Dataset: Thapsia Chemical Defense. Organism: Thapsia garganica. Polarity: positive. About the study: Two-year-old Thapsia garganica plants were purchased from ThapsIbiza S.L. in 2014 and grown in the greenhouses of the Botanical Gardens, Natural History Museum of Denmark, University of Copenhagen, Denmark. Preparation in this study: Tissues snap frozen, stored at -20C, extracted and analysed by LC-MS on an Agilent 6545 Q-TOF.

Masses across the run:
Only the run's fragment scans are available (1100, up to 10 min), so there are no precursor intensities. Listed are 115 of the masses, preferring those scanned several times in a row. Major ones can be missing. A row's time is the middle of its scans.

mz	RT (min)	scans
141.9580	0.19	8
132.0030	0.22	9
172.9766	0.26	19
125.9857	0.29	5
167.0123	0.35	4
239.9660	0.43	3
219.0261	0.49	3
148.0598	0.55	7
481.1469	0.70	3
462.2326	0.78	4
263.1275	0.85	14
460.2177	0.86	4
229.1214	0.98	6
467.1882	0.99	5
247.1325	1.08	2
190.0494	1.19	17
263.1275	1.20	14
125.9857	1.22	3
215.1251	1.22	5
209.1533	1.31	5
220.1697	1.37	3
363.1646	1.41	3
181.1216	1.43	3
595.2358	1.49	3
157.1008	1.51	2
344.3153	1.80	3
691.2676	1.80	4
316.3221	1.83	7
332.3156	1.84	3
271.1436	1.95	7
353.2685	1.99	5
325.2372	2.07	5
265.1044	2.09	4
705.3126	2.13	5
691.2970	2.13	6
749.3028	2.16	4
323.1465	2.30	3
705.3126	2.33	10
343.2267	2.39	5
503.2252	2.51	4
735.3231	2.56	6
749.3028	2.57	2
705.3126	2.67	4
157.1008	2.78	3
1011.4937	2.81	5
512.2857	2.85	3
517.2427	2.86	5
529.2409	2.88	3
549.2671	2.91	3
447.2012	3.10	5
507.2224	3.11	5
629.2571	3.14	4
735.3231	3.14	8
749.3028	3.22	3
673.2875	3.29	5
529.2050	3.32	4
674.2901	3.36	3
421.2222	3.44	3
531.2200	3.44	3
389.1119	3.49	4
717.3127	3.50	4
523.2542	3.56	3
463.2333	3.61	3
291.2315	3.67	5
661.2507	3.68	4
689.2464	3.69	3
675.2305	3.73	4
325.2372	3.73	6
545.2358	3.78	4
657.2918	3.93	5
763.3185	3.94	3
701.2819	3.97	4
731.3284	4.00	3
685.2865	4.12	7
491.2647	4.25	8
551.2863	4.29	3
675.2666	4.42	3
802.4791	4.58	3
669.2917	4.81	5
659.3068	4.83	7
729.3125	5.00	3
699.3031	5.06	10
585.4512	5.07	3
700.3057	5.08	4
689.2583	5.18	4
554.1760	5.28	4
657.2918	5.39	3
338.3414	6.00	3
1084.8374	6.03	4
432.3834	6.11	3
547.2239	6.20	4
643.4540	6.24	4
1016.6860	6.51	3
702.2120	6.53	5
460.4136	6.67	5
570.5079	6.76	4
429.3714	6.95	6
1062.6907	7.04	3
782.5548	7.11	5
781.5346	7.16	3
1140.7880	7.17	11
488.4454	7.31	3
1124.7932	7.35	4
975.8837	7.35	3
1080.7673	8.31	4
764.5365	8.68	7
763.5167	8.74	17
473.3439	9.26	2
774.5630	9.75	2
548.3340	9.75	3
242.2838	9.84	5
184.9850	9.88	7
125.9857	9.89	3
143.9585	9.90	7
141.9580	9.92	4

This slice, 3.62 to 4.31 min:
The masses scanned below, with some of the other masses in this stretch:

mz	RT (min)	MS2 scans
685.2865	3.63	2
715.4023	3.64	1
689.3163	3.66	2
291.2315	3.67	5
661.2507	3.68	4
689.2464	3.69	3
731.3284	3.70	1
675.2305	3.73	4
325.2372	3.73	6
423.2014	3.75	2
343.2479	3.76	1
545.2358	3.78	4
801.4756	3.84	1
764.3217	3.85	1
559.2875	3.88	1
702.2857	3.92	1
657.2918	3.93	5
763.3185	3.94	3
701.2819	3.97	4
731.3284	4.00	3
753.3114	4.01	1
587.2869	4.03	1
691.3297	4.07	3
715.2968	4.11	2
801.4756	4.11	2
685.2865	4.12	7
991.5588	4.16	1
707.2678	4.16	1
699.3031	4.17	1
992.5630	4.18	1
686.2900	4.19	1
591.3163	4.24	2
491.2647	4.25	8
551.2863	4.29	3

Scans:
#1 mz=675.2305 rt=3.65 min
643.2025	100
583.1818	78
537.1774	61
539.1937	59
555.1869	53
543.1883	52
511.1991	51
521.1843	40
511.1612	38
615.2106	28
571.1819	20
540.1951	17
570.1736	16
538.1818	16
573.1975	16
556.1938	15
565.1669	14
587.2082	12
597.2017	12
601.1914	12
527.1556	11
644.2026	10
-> Mass differences fit CH4O to 643.2025, C2H4O2 to 615.2106, C5H8O4 to 543.1883. Formula: undetermined. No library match.

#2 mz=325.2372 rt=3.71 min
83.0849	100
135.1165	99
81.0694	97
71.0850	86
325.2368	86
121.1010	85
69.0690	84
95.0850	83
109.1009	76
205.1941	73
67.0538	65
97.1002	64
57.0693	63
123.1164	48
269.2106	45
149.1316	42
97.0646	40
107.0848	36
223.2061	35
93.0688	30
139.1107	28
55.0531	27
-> The ion is C19H33O4+.
Peaks: m/z 55.0531 C4H7+ | m/z 57.0693 C4H9+ | m/z 67.0538 C5H7+ | m/z 69.0690 C5H9+ | m/z 71.0850 C5H11+ | m/z 81.0694 C6H9+ | m/z 83.0849 C6H11+ | m/z 93.0688 C7H9+ | m/z 95.0850 C7H11+ | m/z 97.0646 C6H9O+ | m/z 97.1002 C7H13+ | m/z 107.0848 C8H11+ | m/z 109.1009 C8H13+ | m/z 121.1010 C9H13+ | m/z 123.1164 C9H15+ | m/z 135.1165 C10H15+ | m/z 139.1107 C9H15O+ | m/z 149.1316 C11H17+ | m/z 205.1941 C15H25+ | m/z 223.2061 C15H27O+ | m/z 269.2106 C16H29O3+ (loss of C3H4O) | m/z 325.2368 precursor

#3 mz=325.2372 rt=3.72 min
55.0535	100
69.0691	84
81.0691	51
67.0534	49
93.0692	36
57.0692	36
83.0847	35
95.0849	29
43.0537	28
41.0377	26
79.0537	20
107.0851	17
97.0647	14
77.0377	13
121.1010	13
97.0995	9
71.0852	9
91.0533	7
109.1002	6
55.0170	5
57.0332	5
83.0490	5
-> The ion is C19H33O4+.
Peaks: m/z 41.0377 C3H5+ | m/z 43.0537 C3H7+ | m/z 55.0170 C3H3O+ | m/z 55.0535 C4H7+ | m/z 57.0332 C3H5O+ | m/z 57.0692 C4H9+ | m/z 67.0534 C5H7+ | m/z 69.0691 C5H9+ | m/z 71.0852 C5H11+ | m/z 77.0377 C6H5+ | m/z 79.0537 C6H7+ | m/z 81.0691 C6H9+ | m/z 83.0490 C5H7O+ | m/z 83.0847 C6H11+ | m/z 91.0533 C7H7+ | m/z 93.0692 C7H9+ | m/z 95.0849 C7H11+ | m/z 97.0647 C6H9O+ | m/z 107.0851 C8H11+ | m/z 109.1002 C8H13+ | m/z 121.1010 C9H13+

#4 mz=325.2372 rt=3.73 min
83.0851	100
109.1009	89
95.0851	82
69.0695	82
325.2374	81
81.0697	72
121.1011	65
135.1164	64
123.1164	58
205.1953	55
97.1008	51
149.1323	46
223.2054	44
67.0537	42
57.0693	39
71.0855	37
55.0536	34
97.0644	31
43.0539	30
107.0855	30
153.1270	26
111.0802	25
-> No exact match. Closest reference: MG 16:1 ([M+H-H2O]+ 311.2581), shifted by +13.9793 (+O -H2). 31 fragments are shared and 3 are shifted. Ion formula C19H33O4+. Likely change: CH2 oxidized to a carbonyl. The link is tentative.
Peaks: m/z 55.0536 C4H7+ | m/z 57.0693 C4H9+ | m/z 67.0537 C5H7+ | m/z 69.0695 C5H9+ | m/z 71.0855 C5H11+ | m/z 81.0697 C6H9+ | m/z 83.0851 C6H11+ | m/z 95.0851 C7H11+ | m/z 97.0644 C6H9O+ | m/z 97.1008 C7H13+ | m/z 107.0855 C8H11+ | m/z 109.1009 C8H13+ | m/z 111.0802 C7H11O+ | m/z 121.1011 C9H13+ | m/z 123.1164 C9H15+ | m/z 135.1164 C10H15+ | m/z 149.1323 C11H17+ | m/z 153.1270 C10H17O+ | m/z 325.2374 precursor

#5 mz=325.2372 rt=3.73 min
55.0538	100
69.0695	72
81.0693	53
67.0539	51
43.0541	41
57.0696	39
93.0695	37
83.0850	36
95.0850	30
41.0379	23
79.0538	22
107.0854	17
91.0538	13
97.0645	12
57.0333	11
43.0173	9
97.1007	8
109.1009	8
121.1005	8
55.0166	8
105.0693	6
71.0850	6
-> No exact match. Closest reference: Prostaglandin H1, CCCCCC(O)C=CC1C2CC(OO2)C1CCCCCCC(=O)O ([M+H-H2O]+ 337.2373), shifted by -12.0000 (-C). (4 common, 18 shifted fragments) That gives C19H33O4+. The scaffold is a hypothesis.
Peaks: m/z 43.0541 C3H7+ | m/z 55.0538 C4H7+ | m/z 57.0696 C4H9+ | m/z 67.0539 C5H7+ | m/z 69.0695 C5H9+ | m/z 71.0850 C5H11+ | m/z 79.0538 C6H7+ | m/z 81.0693 C6H9+ | m/z 83.0850 C6H11+ | m/z 91.0538 C7H7+ | m/z 93.0695 C7H9+ | m/z 95.0850 C7H11+ | m/z 97.0645 C6H9O+ | m/z 97.1007 C7H13+ | m/z 105.0693 C8H9+ | m/z 107.0854 C8H11+ | m/z 109.1009 C8H13+ | m/z 121.1005 C9H13+

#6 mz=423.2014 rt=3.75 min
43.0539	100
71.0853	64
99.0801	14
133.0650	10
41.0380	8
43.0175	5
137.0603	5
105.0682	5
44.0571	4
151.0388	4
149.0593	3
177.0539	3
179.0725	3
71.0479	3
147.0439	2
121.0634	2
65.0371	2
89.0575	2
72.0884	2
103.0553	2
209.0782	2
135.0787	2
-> Tentative composition C22H31O8+. A better scan would help confirm this.
Peaks: m/z 41.0380 C3H5+ | m/z 43.0175 C2H3O+ | m/z 43.0539 C3H7+ | m/z 71.0853 C5H11+ | m/z 99.0801 C6H11O+ | m/z 133.0650 C9H9O+ | m/z 137.0603 C8H9O2+

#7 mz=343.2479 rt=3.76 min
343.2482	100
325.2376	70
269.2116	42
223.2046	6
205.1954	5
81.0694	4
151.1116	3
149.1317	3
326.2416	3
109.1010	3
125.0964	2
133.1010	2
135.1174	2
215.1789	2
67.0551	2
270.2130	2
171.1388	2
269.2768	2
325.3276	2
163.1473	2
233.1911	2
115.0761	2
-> C19H35O5+; most likely C19H34O5 as [M+H]+. No structure assigned.
Peaks: m/z 81.0694 C6H9+ | m/z 149.1317 C11H17+ | m/z 151.1116 C10H15O+ | m/z 205.1954 C15H25+ | m/z 223.2046 C15H27O+ | m/z 269.2116 C16H29O3+ (loss of C3H6O2) | m/z 325.2376 C19H33O4+ (loss of H2O) | m/z 343.2482 precursor
Structure candidates for C19H34O5 [M+H]+, most likely first: 0.14 2-(hydroxymethyl)-1,4-dioxacycloicosane-5,20-dione, O=C1CCCCCCCCCCCCCCC(=O)OC(CO)CO1 | 0.05 3-hydroxy-1,5-dioxacyclohenicosane-6,21-dione, O=C1CCCCCCCCCCCCCCC(=O)OCC(O)CO1 | 0.81 something else

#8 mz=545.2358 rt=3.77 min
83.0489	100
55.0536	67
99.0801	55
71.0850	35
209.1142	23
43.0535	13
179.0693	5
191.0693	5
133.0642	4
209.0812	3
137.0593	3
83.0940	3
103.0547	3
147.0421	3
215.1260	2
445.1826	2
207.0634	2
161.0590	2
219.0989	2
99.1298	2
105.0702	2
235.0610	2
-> Tentatively Neohelmanthicin C, CC=C(C)C(=O)OC(c1cc(OC)c2c(c1)OCO2)C(C)OC(=O)C(C)(O)C(C)OC(=O)CCCCC (C27H38O10, [M+Na]+).
Peaks: m/z 43.0535 C3H7+ | m/z 55.0536 C4H7+ | m/z 71.0850 C5H11+ | m/z 83.0489 C5H7O+ | m/z 99.0801 C6H11O+ | m/z 133.0642 C9H9O+ | m/z 179.0693 C10H11O3+ | m/z 191.0693 C11H11O3+ | m/z 209.1142 C10H18NaO3+
Structure candidates for C27H38O10 [M+Na]+, most likely first: 0.58 Neohelmanthicin C, CC=C(C)C(=O)OC(c1cc(OC)c2c(c1)OCO2)C(C)OC(=O)C(C)(O)C(C)OC(=O)CCCCC | 0.42 something else

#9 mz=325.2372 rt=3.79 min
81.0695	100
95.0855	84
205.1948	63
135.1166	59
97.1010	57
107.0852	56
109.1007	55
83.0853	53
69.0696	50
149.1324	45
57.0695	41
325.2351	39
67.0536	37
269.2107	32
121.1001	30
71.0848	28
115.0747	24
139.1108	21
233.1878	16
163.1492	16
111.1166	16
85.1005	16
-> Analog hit: MG 16:1 | [M+H-H2O]+ | delta +13.9793 | +O -H2. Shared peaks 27, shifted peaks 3. That gives C19H33O4+. Suggests CH2 oxidized to a carbonyl. The link is tentative.
Peaks: m/z 57.0695 C4H9+ | m/z 67.0536 C5H7+ | m/z 69.0696 C5H9+ | m/z 71.0848 C5H11+ | m/z 81.0695 C6H9+ | m/z 83.0853 C6H11+ | m/z 85.1005 C6H13+ | m/z 95.0855 C7H11+ | m/z 97.1010 C7H13+ | m/z 107.0852 C8H11+ | m/z 109.1007 C8H13+ | m/z 111.1166 C8H15+ | m/z 121.1001 C9H13+ | m/z 135.1166 C10H15+ | m/z 139.1108 C9H15O+ | m/z 149.1324 C11H17+ | m/z 233.1878 C16H25O+ (loss of C3H8O3) | m/z 325.2351 precursor

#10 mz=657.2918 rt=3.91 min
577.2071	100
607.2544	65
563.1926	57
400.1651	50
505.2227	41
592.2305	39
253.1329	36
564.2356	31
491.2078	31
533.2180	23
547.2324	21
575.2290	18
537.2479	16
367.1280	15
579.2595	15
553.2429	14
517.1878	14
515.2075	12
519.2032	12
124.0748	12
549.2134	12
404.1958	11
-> C36H41N4O8+; most likely C36H40N4O8 as [M+H]+. No structure assigned. Class: Tetrapyrroles and derivatives.
Peaks: m/z 124.0748 C7H10NO+ | m/z 253.1329 C16H17N2O+ | m/z 367.1280 C20H19N2O5+ | m/z 400.1651 C24H22N3O3+ | m/z 404.1958 C24H26N3O3+ | m/z 549.2134 C34H31NO6+• | m/z 553.2429 C32H33N4O5+ | m/z 563.1926 C34H29NO7+• | m/z 575.2290 C34H31N4O5+ | m/z 577.2071 C33H29N4O6+ | m/z 579.2595 C34H35N4O5+ (loss of C2H6O3) | m/z 607.2544 C35H35N4O6+

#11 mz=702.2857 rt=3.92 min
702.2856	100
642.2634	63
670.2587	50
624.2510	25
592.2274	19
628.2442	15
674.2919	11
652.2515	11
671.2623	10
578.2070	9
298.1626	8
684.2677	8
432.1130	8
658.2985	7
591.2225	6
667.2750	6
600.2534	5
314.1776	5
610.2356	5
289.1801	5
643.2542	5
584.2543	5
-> Mass differences fit CO to 674.2919, CH4O to 670.2587, C2H4O2 to 642.2634. Formula: undetermined. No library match.

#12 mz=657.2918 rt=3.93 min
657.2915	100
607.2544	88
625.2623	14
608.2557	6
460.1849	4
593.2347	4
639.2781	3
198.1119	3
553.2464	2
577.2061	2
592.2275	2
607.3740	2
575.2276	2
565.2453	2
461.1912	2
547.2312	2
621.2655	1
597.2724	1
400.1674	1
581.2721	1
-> C36H41N4O8+; most likely C36H40N4O8 as [M+H]+. No structure assigned. Class: Tetrapyrroles and derivatives.
Peaks: m/z 460.1849 C26H26N3O5+ | m/z 593.2347 C34H33N4O6+ | m/z 607.2544 C35H35N4O6+ | m/z 625.2623 C35H37N4O7+ (loss of CH4O) | m/z 657.2915 precursor

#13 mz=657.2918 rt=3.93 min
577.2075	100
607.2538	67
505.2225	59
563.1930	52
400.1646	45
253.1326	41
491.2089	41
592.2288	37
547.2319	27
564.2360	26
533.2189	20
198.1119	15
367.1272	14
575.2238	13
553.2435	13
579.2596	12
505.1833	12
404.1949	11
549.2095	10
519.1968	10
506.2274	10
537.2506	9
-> C36H41N4O8+; most likely C36H40N4O8 as [M+H]+. No structure assigned. Class: Tetrapyrroles and derivatives.
Peaks: m/z 198.1119 C10H16NO3+ | m/z 253.1326 C16H17N2O+ | m/z 367.1272 C20H19N2O5+ | m/z 400.1646 C24H22N3O3+ | m/z 404.1949 C24H26N3O3+ | m/z 505.1833 C29H29O8+ | m/z 519.1968 C30H31O8+ | m/z 553.2435 C32H33N4O5+ | m/z 563.1930 C34H29NO7+• | m/z 577.2075 C33H29N4O6+ | m/z 579.2596 C34H35N4O5+ (loss of C2H6O3) | m/z 607.2538 C35H35N4O6+

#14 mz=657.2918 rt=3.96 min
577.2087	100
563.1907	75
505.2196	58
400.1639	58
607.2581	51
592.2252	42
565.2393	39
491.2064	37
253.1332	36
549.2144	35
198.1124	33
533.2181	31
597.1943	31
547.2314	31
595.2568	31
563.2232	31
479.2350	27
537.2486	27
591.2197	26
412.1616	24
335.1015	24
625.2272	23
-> C36H41N4O8+; most likely C36H40N4O8 as [M+H]+. No structure assigned. Class: Tetrapyrroles and derivatives. A better scan would help confirm this.
Peaks: m/z 198.1124 C10H16NO3+ | m/z 253.1332 C16H17N2O+ | m/z 335.1015 C19H15N2O4+ | m/z 400.1639 C24H22N3O3+ | m/z 549.2144 C34H31NO6+• | m/z 563.1907 C34H29NO7+• | m/z 577.2087 C33H29N4O6+ | m/z 591.2197 C34H31N4O6+ | m/z 595.2568 C34H35N4O6+ (loss of C2H6O2) | m/z 607.2581 C35H35N4O6+

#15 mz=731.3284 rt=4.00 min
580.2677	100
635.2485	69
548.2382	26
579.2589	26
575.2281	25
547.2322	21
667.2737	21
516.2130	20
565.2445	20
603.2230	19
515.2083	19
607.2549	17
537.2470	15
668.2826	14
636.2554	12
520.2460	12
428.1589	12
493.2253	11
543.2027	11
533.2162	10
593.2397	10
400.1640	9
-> C39H47N4O10+; most likely C39H46N4O10 as [M+H]+. No structure assigned. A better scan would help confirm this.
Peaks: m/z 400.1640 C24H22N3O3+ | m/z 428.1589 C25H22N3O4+ | m/z 515.2083 C31H31O7+ | m/z 516.2130 C29H30N3O6+ | m/z 533.2162 C31H33O8+ | m/z 543.2027 C32H31O8+ | m/z 547.2322 C32H35O8+ | m/z 575.2281 C33H35O9+ | m/z 603.2230 C34H35O10+ | m/z 635.2485 C36H35N4O7+ | m/z 667.2737 C37H39N4O8+

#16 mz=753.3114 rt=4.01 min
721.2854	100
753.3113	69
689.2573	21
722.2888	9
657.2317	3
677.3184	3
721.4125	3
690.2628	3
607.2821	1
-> Elutes with scan 15, and together they fit one molecule, C39H46N4O10, as [M+H]+ there and [M+Na]+ here. The ion is then C39H46N4NaO10+.
Peaks: m/z 721.2854 C38H42N4NaO9+ (loss of CH4O) | m/z 753.3113 precursor

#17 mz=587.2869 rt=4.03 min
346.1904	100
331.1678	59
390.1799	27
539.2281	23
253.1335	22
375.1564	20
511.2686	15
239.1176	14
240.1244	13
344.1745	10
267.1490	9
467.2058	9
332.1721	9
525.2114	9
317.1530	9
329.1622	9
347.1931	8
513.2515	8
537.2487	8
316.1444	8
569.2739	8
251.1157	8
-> C33H39N4O6+; most likely C33H38N4O6 as [M+H]+. No structure assigned. Class: Tetrapyrroles and derivatives.
Peaks: m/z 239.1176 C15H15N2O+ | m/z 240.1244 C15H16N2O+• | m/z 251.1157 C16H15N2O+ | m/z 253.1335 C16H17N2O+ | m/z 267.1490 C17H19N2O+ | m/z 316.1444 C20H18N3O+ | m/z 317.1530 C22H21O2+ | m/z 331.1678 C23H23O2+ | m/z 344.1745 C22H22N3O+ | m/z 346.1904 C22H24N3O+ | m/z 390.1799 C23H24N3O3+ | m/z 467.2058 C28H27N4O3+ | m/z 511.2686 C31H35N4O3+ (loss of C2H4O3) | m/z 513.2515 C30H33N4O4+ (loss of C3H6O2) | m/z 525.2114 C30H29N4O5+ | m/z 537.2487 C32H33N4O4+ | m/z 539.2281 C31H31N4O5+ | m/z 569.2739 C33H37N4O5+ (loss of H2O)
Structure candidates for C33H38N4O6 [M+H]+, most likely first: 0.07 CCC1=C(C)C(=Cc2[nH]c(C=C3N=C(C=C4NC(=O)C(C)=C4CC)C(C)=C3CCC(=O)O)c(CCC(=O)O)c2C)NC1=O | 0.05 CCC1=C(C)C(=O)NC1=CC1=NC(=Cc2[nH]c(C=C3NC(=O)C(C)=C3CC)c(C)c2CCC(=O)O)C(CCC(=O)O)=C1C | 0.88 something else

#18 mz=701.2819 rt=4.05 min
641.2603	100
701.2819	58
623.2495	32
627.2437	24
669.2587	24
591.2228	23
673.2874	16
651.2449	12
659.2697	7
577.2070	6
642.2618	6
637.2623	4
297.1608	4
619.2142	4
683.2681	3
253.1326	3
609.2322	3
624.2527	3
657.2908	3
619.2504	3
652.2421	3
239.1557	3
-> Mass differences fit CO to 673.2874, C2H4O2 to 641.2603. Tentative formulas, best first: C37H41N4O10+, score 0.09. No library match.

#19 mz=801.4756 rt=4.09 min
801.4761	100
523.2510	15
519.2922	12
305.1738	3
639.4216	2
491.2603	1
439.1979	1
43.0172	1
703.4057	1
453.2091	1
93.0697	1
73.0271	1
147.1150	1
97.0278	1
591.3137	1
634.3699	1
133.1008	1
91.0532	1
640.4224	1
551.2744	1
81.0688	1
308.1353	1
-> Tentative composition C43H70NaO12+.
Peaks: m/z 43.0172 C2H3O+ | m/z 73.0271 C3H5O2+ | m/z 91.0532 C7H7+ | m/z 93.0697 C7H9+ | m/z 97.0278 C5H5O2+ | m/z 133.1008 C10H13+ | m/z 439.1979 C22H31O9+ | m/z 639.4216 C37H60NaO7+ | m/z 801.4761 precursor

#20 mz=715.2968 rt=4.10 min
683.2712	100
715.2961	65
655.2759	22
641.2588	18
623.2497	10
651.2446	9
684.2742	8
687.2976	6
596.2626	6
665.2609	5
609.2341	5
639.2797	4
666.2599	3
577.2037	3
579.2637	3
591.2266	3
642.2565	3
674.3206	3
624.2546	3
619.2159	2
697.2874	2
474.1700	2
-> C38H43N4O10+; most likely C38H42N4O10 as [M+H]+. No structure assigned. Class: Tetrapyrroles and derivatives.
Peaks: m/z 609.2341 C34H33N4O7+ | m/z 623.2497 C35H35N4O7+ (loss of C3H8O3) | m/z 641.2588 C35H37N4O8+ (loss of C3H6O2) | m/z 651.2446 C36H35N4O8+ | m/z 655.2759 C36H39N4O8+ (loss of C2H4O2) | m/z 665.2609 C37H37N4O8+ | m/z 683.2712 C37H39N4O9+ (loss of CH4O) | m/z 687.2976 C37H43N4O9+ (loss of CO) | m/z 715.2961 precursor
Structure candidates for C38H42N4O10 [M+H]+, most likely first: 0.13 COC(=O)CCc1c(C)c2cc3nc(cc4nc(cc5[nH]c(cc1[nH]2)c(CCC(=O)OC)c5C)C(C)(CC(=O)OC)C4=O)C(C)(CC(=O)OC)C3=O | 0.04 COC(=O)CCc1c(CC(=O)OC)c2cc3nc(cc4nc(cc5[nH]c(cc1[nH]2)c(CCC(=O)OC)c5CC(=O)OC)C(C)(C)C4=O)C(C)(C)C3=O | 0.83 something else

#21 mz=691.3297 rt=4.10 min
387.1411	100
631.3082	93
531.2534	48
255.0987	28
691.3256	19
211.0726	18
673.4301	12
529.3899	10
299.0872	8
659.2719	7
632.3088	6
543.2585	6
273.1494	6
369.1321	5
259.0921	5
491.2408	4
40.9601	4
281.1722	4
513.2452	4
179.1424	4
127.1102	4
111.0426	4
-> Tentatively CC=C(C)C(=O)OC1C(C)=C2C(C1OC(=O)CCCCCCC)C(C)(OC(C)=O)CC(OC(=O)CCC)C(O)(C(C)(O)C(=O)O)C2O (C34H52O13, [M+Na]+).
Peaks: m/z 111.0426 C6H7O2+ | m/z 179.1424 C12H19O+ | m/z 211.0726 C12H12NaO2+ | m/z 255.0987 C14H16NaO3+ | m/z 259.0921 C13H16NaO4+ | m/z 273.1494 C17H21O3+ | m/z 299.0872 C15H16NaO5+ | m/z 513.2452 C27H38NaO8+ | m/z 531.2534 C27H40NaO9+ | m/z 543.2585 C28H40NaO9+ | m/z 631.3082 C32H48NaO11+ (loss of C2H4O2) | m/z 691.3256 precursor
Structure candidates for C34H52O13 [M+Na]+, most likely first: 0.62 CC=C(C)C(=O)OC1C(C)=C2C(C1OC(=O)CCCCCCC)C(C)(OC(C)=O)CC(OC(=O)CCC)C(O)(C(C)(O)C(=O)O)C2O | 0.38 something else

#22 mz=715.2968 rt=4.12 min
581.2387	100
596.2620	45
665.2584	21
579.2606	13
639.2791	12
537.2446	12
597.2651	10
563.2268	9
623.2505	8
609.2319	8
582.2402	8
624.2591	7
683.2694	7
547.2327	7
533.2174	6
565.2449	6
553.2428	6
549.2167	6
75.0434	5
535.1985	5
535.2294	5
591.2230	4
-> C38H43N4O10+; most likely C38H42N4O10 as [M+H]+. No structure assigned. Class: Tetrapyrroles and derivatives.
Peaks: m/z 75.0434 C3H7O2+ | m/z 553.2428 C32H33N4O5+ | m/z 591.2230 C33H35O10+ | m/z 609.2319 C34H33N4O7+ | m/z 623.2505 C35H35N4O7+ (loss of C3H8O3) | m/z 624.2591 C37H38NO8+ (loss of CH5N3O2) | m/z 639.2791 C36H39N4O7+ (loss of C2H4O3) | m/z 665.2584 C37H37N4O8+ | m/z 683.2694 C37H39N4O9+ (loss of CH4O)
Structure candidates for C38H42N4O10 [M+H]+, most likely first: 0.15 COC(=O)CCc1c(C)c2cc3nc(cc4nc(cc5[nH]c(cc1[nH]2)c(CCC(=O)OC)c5C)C(C)(CC(=O)OC)C4=O)C(C)(CC(=O)OC)C3=O | 0.05 COC(=O)CCc1c(CC(=O)OC)c2cc3nc(cc4nc(cc5[nH]c(cc1[nH]2)c(CCC(=O)OC)c5CC(=O)OC)C(C)(C)C4=O)C(C)(C)C3=O | 0.05 COC(=O)CCc1c(CC(=O)OC)c2cc3nc(cc4nc(cc5[nH]c(cc1[nH]2)c(CCC(=O)OC)c5CC(=O)OC)C(C)(C)C4=O)C(=O)C3(C)C | 0.75 something else

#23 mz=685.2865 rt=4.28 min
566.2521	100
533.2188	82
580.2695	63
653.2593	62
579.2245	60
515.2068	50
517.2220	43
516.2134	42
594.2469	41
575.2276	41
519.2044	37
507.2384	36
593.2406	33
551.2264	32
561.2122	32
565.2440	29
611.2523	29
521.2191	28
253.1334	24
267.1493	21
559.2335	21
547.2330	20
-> Tentative composition C37H41N4O9+. A better scan would help confirm this.
Peaks: m/z 253.1334 C16H17N2O+ | m/z 267.1493 C17H19N2O+ | m/z 515.2068 C31H31O7+ | m/z 561.2122 C32H33O9+ | m/z 579.2245 C33H31N4O6+ | m/z 580.2695 C36H38NO6+ | m/z 593.2406 C34H33N4O6+ (loss of C3H8O3) | m/z 611.2523 C34H35N4O7+ (loss of C3H6O2) | m/z 653.2593 C36H37N4O8+ (loss of CH4O)

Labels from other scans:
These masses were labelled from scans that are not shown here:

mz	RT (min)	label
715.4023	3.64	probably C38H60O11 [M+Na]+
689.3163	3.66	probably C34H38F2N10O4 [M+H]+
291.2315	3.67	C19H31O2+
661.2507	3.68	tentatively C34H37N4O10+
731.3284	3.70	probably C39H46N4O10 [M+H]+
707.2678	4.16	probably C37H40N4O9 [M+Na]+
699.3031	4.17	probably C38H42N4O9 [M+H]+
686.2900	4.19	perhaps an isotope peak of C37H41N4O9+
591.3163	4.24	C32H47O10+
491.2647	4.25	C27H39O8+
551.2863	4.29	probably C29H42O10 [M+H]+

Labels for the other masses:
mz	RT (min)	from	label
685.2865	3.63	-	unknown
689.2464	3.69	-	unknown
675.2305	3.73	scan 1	unknown
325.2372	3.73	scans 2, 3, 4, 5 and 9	C19H33O4+
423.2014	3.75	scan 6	tentatively C22H31O8+
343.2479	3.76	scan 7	probably C19H34O5 [M+H]+
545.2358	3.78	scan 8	tentatively Neohelmanthicin C, C27H38O10 [M+Na]+
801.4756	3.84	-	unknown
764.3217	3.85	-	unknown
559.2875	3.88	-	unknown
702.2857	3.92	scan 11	unknown
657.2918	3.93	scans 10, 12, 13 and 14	probably C36H40N4O8 [M+H]+
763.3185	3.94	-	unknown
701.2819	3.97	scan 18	unknown
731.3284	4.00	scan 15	probably C39H46N4O10 [M+H]+
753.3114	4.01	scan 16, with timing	probably [M+Na]+ of the molecule that gives 731.3284 (C39H46N4O10)
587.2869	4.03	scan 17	probably C33H38N4O6 [M+H]+
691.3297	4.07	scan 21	tentatively CC=C(C)C(=O)OC1C(C)=C2C(C1OC(=O)CCCCCCC)C(C)(OC(C)=O)CC(OC(=O)CCC)C(O)(C(C)(O)C(=O)O)C2O, C34H52O13 [M+Na]+
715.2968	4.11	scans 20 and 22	probably C38H42N4O10 [M+H]+
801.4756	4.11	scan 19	tentatively C43H70NaO12+
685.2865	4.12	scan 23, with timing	probably [M+H]+ of the molecule that gives 707.2678 (C37H40N4O9)
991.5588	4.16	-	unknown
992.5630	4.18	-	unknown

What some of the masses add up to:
- At 4.00 min, 2 masses probably come from one molecule, C39H46N4O10: 731.3284 [M+H]+ and 753.3114 [M+Na]+.
- At 4.16 min, 2 masses probably come from one molecule, C37H40N4O9: 707.2678 [M+Na]+ and 685.2865 [M+H]+.